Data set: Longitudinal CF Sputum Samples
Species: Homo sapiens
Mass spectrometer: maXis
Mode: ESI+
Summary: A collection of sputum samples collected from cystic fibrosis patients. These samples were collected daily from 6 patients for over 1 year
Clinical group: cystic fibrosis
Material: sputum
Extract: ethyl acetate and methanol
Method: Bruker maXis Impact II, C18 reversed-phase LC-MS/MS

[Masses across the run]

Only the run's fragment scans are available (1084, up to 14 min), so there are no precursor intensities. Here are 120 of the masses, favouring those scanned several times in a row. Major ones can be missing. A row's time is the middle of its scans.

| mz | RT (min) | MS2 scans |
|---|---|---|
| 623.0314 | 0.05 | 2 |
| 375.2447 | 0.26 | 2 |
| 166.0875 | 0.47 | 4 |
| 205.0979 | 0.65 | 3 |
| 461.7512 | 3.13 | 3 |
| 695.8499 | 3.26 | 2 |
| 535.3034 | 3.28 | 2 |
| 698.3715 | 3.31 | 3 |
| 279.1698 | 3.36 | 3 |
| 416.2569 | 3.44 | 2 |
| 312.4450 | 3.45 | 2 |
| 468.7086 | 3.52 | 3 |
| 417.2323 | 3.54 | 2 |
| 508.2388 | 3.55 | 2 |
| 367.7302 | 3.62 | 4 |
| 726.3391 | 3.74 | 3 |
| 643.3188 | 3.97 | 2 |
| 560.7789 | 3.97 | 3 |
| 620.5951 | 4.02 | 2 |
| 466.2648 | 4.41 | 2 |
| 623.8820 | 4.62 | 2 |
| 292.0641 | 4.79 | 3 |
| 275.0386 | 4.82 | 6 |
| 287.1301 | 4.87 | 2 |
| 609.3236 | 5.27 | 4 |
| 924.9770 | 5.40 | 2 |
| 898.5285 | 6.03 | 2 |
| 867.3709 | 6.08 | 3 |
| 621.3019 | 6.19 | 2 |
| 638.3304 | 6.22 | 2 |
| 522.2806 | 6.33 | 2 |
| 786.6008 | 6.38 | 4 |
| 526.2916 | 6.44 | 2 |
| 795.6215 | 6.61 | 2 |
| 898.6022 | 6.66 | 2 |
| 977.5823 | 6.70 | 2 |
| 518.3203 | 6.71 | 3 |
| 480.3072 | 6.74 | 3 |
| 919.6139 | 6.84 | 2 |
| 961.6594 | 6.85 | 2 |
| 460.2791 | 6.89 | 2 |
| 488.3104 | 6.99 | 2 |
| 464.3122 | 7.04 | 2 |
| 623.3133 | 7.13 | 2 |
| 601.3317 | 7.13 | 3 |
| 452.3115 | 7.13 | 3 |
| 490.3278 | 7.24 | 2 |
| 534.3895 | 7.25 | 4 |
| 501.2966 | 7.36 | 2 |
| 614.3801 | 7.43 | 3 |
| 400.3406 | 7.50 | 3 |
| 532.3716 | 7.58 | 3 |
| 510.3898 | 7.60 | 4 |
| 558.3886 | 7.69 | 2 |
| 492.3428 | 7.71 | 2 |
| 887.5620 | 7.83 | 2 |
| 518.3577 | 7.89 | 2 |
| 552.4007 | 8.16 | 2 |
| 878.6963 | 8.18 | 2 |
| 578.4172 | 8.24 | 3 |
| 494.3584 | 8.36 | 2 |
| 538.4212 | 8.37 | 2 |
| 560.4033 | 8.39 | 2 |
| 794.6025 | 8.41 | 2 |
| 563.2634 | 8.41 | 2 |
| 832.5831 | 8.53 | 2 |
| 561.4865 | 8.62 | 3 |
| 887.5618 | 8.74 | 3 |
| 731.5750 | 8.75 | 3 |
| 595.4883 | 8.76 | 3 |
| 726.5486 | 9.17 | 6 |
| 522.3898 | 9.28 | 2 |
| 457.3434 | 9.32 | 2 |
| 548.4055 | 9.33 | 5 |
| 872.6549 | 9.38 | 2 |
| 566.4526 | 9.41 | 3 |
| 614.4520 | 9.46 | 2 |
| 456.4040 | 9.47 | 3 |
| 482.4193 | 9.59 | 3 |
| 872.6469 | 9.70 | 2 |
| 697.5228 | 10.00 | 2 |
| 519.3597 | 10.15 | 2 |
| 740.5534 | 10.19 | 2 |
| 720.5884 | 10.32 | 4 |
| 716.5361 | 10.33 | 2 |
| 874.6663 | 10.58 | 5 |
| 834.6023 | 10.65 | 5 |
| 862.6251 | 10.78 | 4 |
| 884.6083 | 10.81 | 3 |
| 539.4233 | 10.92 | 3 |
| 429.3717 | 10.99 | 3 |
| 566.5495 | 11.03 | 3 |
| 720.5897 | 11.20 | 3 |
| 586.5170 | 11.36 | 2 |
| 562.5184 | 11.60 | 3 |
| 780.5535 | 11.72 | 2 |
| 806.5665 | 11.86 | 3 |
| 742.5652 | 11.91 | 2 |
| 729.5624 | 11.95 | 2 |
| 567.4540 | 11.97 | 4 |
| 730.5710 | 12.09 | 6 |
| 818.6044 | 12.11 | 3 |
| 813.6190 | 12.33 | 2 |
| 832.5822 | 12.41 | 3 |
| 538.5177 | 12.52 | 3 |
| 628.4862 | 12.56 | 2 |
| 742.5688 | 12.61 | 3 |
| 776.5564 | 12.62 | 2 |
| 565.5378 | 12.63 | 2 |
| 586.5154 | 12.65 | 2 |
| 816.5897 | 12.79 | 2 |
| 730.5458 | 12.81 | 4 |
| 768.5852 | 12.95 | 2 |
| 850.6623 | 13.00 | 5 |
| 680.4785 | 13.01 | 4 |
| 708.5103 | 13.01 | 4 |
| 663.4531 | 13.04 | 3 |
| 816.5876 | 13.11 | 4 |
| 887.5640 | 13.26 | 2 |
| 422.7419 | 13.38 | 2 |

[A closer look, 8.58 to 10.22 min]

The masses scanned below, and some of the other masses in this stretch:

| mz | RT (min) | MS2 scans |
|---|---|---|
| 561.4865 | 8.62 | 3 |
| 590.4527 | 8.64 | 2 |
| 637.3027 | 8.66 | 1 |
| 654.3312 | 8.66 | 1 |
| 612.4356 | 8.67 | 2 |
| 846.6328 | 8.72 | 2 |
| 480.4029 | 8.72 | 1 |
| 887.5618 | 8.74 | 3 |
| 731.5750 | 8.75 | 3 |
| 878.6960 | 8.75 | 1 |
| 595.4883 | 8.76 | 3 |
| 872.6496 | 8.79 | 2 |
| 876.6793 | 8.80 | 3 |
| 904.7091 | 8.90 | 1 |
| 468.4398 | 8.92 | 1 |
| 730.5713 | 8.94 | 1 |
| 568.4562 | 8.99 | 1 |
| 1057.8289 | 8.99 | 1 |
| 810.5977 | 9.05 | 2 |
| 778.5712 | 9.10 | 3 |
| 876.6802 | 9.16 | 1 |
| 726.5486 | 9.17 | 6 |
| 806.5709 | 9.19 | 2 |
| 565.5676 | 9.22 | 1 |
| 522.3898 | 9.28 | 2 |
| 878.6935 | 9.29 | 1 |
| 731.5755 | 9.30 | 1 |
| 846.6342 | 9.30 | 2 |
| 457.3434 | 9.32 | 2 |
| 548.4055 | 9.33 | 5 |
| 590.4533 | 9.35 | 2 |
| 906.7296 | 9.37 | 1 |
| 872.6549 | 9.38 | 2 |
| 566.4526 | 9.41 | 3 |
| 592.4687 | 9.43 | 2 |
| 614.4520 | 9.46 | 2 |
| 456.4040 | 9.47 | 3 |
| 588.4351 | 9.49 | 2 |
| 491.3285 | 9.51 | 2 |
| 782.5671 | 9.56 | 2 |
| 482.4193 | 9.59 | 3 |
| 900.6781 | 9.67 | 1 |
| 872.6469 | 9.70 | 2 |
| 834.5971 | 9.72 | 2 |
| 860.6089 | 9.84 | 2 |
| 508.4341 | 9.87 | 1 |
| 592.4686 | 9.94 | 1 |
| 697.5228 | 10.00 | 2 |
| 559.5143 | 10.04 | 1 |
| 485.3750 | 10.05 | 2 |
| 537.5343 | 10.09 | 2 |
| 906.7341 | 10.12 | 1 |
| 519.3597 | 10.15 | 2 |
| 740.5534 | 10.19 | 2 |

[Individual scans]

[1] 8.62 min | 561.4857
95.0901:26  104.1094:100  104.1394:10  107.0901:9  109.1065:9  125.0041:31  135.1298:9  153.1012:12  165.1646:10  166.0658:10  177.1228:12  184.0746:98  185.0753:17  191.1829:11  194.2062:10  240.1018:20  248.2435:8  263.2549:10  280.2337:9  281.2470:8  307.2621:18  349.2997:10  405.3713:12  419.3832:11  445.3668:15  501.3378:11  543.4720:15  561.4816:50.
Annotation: By mass alone: 165.1646 C12H21+.

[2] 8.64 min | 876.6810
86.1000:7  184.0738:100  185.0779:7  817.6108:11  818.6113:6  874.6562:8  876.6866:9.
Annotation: Likely the lipid PC O-44:6 (C52H94NO7P, [M+H]+).
Peaks:
  876.6866: C52H95NO7P+ (precursor)
  818.6113: C48H85NO7P+
  817.6108: C49H86O7P+

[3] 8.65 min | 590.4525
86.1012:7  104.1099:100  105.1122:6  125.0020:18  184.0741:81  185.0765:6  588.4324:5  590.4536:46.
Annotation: Tentative composition C32H65NO6P+. A better scan would help confirm this.

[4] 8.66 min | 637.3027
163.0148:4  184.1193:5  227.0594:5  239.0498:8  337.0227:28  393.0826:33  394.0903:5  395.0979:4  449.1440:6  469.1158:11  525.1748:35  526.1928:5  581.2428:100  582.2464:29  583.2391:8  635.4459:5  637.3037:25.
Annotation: Tentative composition C33H51O8P2+.
Possible structures for C33H50O8P2 [M+H]+ (probability):
  CC(C)(C)c1ccc(OP2(=O)OCC3(CO2)COP(=O)(Oc2ccc(C(C)(C)C)cc2C(C)(C)C)OC3)c(C(C)(C)C)c1 (0.28)
  none of these (0.72)
Peaks:
  637.3037: C33H51O8P2+ (precursor)
  581.2428: C29H43O8P2+
  469.1158: C21H27O8P2+
  393.0826: C15H23O8P2+
  227.0594: C7H17O4P2+
  163.0148: C5H8O4P+

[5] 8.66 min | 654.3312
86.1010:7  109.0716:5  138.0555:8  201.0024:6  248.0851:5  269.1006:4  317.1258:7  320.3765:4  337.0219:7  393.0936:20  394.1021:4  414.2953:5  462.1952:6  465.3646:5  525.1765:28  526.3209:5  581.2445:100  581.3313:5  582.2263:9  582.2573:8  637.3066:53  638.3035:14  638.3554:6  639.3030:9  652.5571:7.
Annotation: Tentative composition C33H54NO8P2+. The call may need more than this one scan.
Possible structures for C33H50O8P2 [M+NH4]+ (probability):
  CC(C)(C)c1ccc(OP2(=O)OCC3(CO2)COP(=O)(Oc2ccc(C(C)(C)C)cc2C(C)(C)C)OC3)c(C(C)(C)C)c1 (0.30)
  none of these (0.70)
Peaks:
  638.3035: C32H50NO8P2+
  637.3066: C33H51O8P2+
  581.2445: C29H43O8P2+
  526.3209: C28H50NO4P2+
  525.1765: C25H35O8P2+
  462.1952: C24H34NO4P2+
  317.1258: C11H27O6P2+

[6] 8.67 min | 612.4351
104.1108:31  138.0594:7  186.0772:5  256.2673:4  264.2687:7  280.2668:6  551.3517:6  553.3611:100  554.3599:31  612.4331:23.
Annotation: A weak lead: LPC O-24:2, C32H64NO6P, [M+Na]+. This ion alone may not settle the call.
Peaks:
  554.3599: C28H54NNaO6P+
  553.3611: C29H55NaO6P+
  264.2687: C18H34N+

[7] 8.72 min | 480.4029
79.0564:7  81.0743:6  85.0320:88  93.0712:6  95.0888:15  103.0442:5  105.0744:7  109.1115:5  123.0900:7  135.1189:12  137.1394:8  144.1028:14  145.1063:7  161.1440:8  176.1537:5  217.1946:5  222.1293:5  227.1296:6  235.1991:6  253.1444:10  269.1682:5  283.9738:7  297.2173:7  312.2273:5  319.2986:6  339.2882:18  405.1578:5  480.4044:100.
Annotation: Tentative composition C29H54NO4+.

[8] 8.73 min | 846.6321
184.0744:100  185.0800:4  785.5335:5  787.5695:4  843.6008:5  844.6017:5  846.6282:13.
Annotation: Tentative composition C50H89NO7P+.

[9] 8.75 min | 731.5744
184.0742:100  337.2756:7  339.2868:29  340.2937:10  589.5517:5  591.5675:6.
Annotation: Ion formula C41H81NO7P+; adduct and structure open. Likely class: Glycerophospholipids. The selected precursor is its M+1 isotope peak.

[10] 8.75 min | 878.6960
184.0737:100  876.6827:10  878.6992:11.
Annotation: C52H97NO7P+; most likely C52H96NO7P as [M+H]+. No structure assigned.

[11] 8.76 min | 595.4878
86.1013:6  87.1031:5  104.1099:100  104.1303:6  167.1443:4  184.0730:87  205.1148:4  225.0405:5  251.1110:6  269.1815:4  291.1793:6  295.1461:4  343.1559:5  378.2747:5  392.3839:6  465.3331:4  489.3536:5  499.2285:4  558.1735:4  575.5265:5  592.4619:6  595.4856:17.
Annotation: Tentative composition C32H69NO6P+. The selected precursor is its M+1 isotope peak.

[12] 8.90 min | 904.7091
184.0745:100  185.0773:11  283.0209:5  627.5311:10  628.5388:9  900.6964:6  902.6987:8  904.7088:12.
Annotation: C54H99NO7P+; most likely C54H98NO7P as [M+H]+. No structure assigned. Likely class: Glycerophospholipids.
Peaks:
  904.7088: C54H99NO7P+ (precursor)
  628.5388: C37H75NO4P+
  627.5311: C41H71O4+

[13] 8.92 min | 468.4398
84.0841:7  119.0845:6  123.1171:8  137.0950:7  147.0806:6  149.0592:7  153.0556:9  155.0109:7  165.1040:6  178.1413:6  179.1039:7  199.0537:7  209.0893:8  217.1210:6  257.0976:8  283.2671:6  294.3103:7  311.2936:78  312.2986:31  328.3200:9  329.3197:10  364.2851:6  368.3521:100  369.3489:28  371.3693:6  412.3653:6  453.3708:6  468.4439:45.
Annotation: [M+H]+ of C29H57NO3; a weak lead is CCCCCCCCCCCCCCCCCC(=O)OCCN1C(C)(C)CC(O)CC1(C)C or something close to it. Likely class: Fatty Acyls.
Peaks:
  468.4439: C29H58NO3+ (precursor)
  371.3693: C27H47+
  369.3489: C27H45+
  368.3521: C23H46NO2+
  328.3200: C20H42NO2+
  311.2936: C20H39O2+
  147.0806: C10H11O+
  137.0950: C9H13O+
  123.1171: C9H15+
  119.0845: C9H11+

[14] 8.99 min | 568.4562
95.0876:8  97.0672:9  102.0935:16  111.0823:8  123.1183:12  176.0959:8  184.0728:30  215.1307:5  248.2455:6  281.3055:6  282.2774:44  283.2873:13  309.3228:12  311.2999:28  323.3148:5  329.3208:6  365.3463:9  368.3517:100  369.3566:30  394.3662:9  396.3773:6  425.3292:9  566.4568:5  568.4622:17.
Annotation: Tentative composition C33H62NO6+.
Peaks:
  394.3662: C25H48NO2+
  368.3517: C23H46NO2+
  329.3208: C24H41+
  282.2774: C18H36NO+

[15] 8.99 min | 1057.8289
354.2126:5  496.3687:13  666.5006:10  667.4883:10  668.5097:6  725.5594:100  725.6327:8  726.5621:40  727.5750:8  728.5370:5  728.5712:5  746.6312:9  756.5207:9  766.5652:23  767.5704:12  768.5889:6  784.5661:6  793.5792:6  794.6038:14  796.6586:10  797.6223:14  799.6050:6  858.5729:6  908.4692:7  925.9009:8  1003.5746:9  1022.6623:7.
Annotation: A weak lead: PE 58:8, C63H110NO8P, [M+NH4]+.
Peaks:
  794.6038: C46H85NO7P+
  768.5889: C44H83NO7P+
  728.5712: C45H79NO4P+
  728.5370: C44H75NO5P+

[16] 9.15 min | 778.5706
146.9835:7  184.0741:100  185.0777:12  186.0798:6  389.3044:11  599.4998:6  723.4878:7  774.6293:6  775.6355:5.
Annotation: C45H81NO7P+; most likely C45H80NO7P as [M+H]+. No structure assigned.
Peaks:
  599.4998: C39H67O4+
  389.3044: C25H41O3+
  146.9835: C4H4O4P+

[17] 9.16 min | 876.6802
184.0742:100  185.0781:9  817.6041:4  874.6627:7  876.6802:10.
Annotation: C52H95NO7P+; most likely C52H94NO7P as [M+H]+. No structure assigned.
Peaks:
  876.6802: C52H95NO7P+ (precursor)
  817.6041: C49H86O7P+

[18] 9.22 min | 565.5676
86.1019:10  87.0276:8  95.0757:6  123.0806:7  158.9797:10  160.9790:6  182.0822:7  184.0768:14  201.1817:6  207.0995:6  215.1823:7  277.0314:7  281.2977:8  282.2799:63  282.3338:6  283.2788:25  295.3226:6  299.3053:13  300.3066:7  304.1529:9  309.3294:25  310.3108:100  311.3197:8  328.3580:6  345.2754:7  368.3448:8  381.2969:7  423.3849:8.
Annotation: [M+H]+ of C36H72N2O2; a weak lead is N-[2-(hexadecanoylamino)ethyl]octadecanamide, CCCCCCCCCCCCCCCCCC(=O)NCCNC(=O)CCCCCCCCCCCCCCC or something close to it. A better scan would help confirm this.
Peaks:
  328.3580: C21H46NO+
  310.3108: C20H40NO+
  299.3053: C18H39N2O+
  282.2799: C18H36NO+
  123.0806: C8H11O+

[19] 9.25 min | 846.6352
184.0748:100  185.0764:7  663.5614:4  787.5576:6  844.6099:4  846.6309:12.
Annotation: A weak lead: PC O-42:7, C50H88NO7P, [M+H]+. A better scan would help confirm this.
Peaks:
  846.6309: C50H89NO7P+ (precursor)
  787.5576: C47H80O7P+

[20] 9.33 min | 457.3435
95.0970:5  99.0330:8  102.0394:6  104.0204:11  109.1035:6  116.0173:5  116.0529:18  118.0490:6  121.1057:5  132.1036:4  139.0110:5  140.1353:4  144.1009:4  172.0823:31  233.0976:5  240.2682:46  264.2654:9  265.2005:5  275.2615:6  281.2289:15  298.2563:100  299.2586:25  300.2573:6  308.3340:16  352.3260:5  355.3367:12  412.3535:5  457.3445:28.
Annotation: C25H49N2O3S+; most likely C25H48N2O3S as [M+H]+. No structure assigned. Likely class: Carboxylic acids and derivatives.
Peaks:
  457.3445: C25H49N2O3S+ (precursor)
  355.3367: C23H47S+
  298.2563: C18H36NS+
  281.2289: C18H33S+
  240.2682: C16H34N+
  144.1009: C7H14NO2+
  118.0490: C4H8NO3+
  116.0529: C5H10NS+
  116.0173: C4H6NOS+

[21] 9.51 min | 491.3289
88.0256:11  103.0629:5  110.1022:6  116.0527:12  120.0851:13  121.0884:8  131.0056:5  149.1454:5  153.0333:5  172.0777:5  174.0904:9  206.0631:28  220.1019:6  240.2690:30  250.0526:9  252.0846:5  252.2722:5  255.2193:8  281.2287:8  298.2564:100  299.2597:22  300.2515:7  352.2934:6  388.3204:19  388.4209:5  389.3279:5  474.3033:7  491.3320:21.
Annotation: C28H47N2O3S+; most likely C28H46N2O3S as [M+H]+. No structure assigned. Likely class: Carboxylic acids and derivatives.
Possible structures for C28H46N2O3S [M+H]+ (probability):
  CCCCCCCCCCCCCCCC1NC(C(=O)NC(Cc2ccccc2)C(=O)O)CS1 (in silico) (0.19)
  none of these (0.81)
Peaks:
  491.3320: C28H47N2O3S+ (precursor)
  474.3033: C28H44NO3S+
  388.3204: C25H42NO2+
  300.2515: C17H34NO3+
  298.2564: C18H36NS+
  281.2287: C18H33S+
  252.0846: C16H14NS+
  250.0526: C12H12NO3S+
  240.2690: C16H34N+
  206.0631: C11H12NOS+
  174.0904: C11H12NO+
  172.0777: C8H14NOS+
  120.0851: C5H14NS+
  116.0527: C5H10NS+

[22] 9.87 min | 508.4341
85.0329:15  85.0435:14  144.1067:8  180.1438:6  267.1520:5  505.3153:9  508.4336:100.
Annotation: Tentative composition C31H58NO4+.

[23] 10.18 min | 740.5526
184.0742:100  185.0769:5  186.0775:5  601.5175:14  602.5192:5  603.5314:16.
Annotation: C42H79NO7P+; most likely C42H78NO7P as [M+H]+. No structure assigned. Likely class: Glycerophospholipids.
Peaks:
  603.5314: C39H71O4+
  601.5175: C39H69O4+

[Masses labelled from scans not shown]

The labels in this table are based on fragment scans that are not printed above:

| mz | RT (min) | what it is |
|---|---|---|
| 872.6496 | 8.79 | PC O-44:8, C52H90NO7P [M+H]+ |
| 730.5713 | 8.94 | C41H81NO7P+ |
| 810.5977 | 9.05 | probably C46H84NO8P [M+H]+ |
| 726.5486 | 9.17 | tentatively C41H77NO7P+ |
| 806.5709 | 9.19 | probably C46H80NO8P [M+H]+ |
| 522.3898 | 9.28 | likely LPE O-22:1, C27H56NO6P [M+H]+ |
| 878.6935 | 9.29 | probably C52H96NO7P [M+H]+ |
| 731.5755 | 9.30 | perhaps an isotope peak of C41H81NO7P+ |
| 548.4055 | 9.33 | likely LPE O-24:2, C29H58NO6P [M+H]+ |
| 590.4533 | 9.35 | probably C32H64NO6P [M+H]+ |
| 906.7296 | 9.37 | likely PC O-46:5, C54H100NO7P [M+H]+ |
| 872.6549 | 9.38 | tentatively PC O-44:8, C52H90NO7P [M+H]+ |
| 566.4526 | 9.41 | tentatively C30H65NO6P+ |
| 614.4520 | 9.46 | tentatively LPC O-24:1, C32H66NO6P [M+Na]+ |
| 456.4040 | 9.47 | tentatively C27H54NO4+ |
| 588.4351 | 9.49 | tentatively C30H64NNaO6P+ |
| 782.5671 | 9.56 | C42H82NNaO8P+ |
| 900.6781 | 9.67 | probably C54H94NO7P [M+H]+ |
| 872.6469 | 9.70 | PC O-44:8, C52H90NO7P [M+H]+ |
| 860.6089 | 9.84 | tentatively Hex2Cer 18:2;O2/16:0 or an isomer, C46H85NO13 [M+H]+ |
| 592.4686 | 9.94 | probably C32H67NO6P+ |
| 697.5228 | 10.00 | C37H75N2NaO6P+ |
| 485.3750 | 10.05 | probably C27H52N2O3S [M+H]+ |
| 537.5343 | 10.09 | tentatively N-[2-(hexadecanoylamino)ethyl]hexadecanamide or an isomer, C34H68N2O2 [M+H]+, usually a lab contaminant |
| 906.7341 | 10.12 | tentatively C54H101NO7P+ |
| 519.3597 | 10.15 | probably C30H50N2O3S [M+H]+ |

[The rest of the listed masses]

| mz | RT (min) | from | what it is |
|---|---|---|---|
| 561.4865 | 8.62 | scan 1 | unknown |
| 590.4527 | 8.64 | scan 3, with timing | probably [M+H]+ of the molecule that gives 612.4356 (tentatively LPC O-24:2) |
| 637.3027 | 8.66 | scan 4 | tentatively C33H51O8P2+ |
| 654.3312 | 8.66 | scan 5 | tentatively C33H54NO8P2+ |
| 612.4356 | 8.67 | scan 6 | tentatively LPC O-24:2, C32H64NO6P [M+Na]+ |
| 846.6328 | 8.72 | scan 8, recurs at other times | tentatively C50H89NO7P+ (perhaps background, or a peak's tail) |
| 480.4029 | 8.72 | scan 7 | tentatively C29H54NO4+ |
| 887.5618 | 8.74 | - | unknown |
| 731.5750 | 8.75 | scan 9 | perhaps an isotope peak of C41H81NO7P+ |
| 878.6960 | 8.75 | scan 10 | probably C52H96NO7P [M+H]+ |
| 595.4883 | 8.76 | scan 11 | perhaps an isotope peak of C32H69NO6P+ |
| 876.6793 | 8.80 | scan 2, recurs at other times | likely PC O-44:6, C52H94NO7P [M+H]+ (perhaps background, or a peak's tail) |
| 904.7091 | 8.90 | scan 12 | probably C54H98NO7P [M+H]+ |
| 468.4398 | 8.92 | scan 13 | tentatively CCCCCCCCCCCCCCCCCC(=O)OCCN1C(C)(C)CC(O)CC1(C)C or an isomer, C29H57NO3 [M+H]+, usually a lab contaminant |
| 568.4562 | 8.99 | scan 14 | tentatively C33H62NO6+ |
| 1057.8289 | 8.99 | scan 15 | tentatively PE 58:8, C63H110NO8P [M+NH4]+ |
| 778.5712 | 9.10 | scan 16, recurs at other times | probably C45H80NO7P [M+H]+ (perhaps background, or a peak's tail) |
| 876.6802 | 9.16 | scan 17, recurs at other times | probably C52H94NO7P [M+H]+ (perhaps background, or a peak's tail) |
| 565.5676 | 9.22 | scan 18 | tentatively N-[2-(hexadecanoylamino)ethyl]octadecanamide or an isomer, C36H72N2O2 [M+H]+, usually a lab contaminant |
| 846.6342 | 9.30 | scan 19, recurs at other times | tentatively PC O-42:7, C50H88NO7P [M+H]+ (perhaps background, or a peak's tail) |
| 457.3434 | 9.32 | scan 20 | probably C25H48N2O3S [M+H]+ |
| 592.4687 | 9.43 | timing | probably [M+H]+ of the molecule that gives 614.4520 (tentatively LPC O-24:1) |
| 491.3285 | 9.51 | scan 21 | probably C28H46N2O3S [M+H]+ |
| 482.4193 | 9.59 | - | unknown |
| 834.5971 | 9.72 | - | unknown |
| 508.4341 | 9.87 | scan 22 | tentatively C31H58NO4+ |
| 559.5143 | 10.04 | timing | probably [M+Na]+ of the molecule that gives 537.5343 (tentatively N-[2-(hexadecanoylamino)ethyl]hexadecanamide or an isomer), usually a lab contaminant |
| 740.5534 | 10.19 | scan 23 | probably C42H78NO7P [M+H]+ |

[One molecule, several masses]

- At 8.67 min, 2 masses probably come from one molecule, tentatively LPC O-24:2 (C32H64NO6P): 612.4356 [M+Na]+ and 590.4527 [M+H]+.
- At 9.46 min, 2 masses probably come from one molecule, tentatively LPC O-24:1 (C32H66NO6P): 614.4520 [M+Na]+ and 592.4687 [M+H]+.
- At 10.09 min, 2 masses probably come from one molecule, tentatively N-[2-(hexadecanoylamino)ethyl]hexadecanamide or an isomer (C34H68N2O2), usually a lab contaminant: 537.5343 [M+H]+ and 559.5143 [M+Na]+.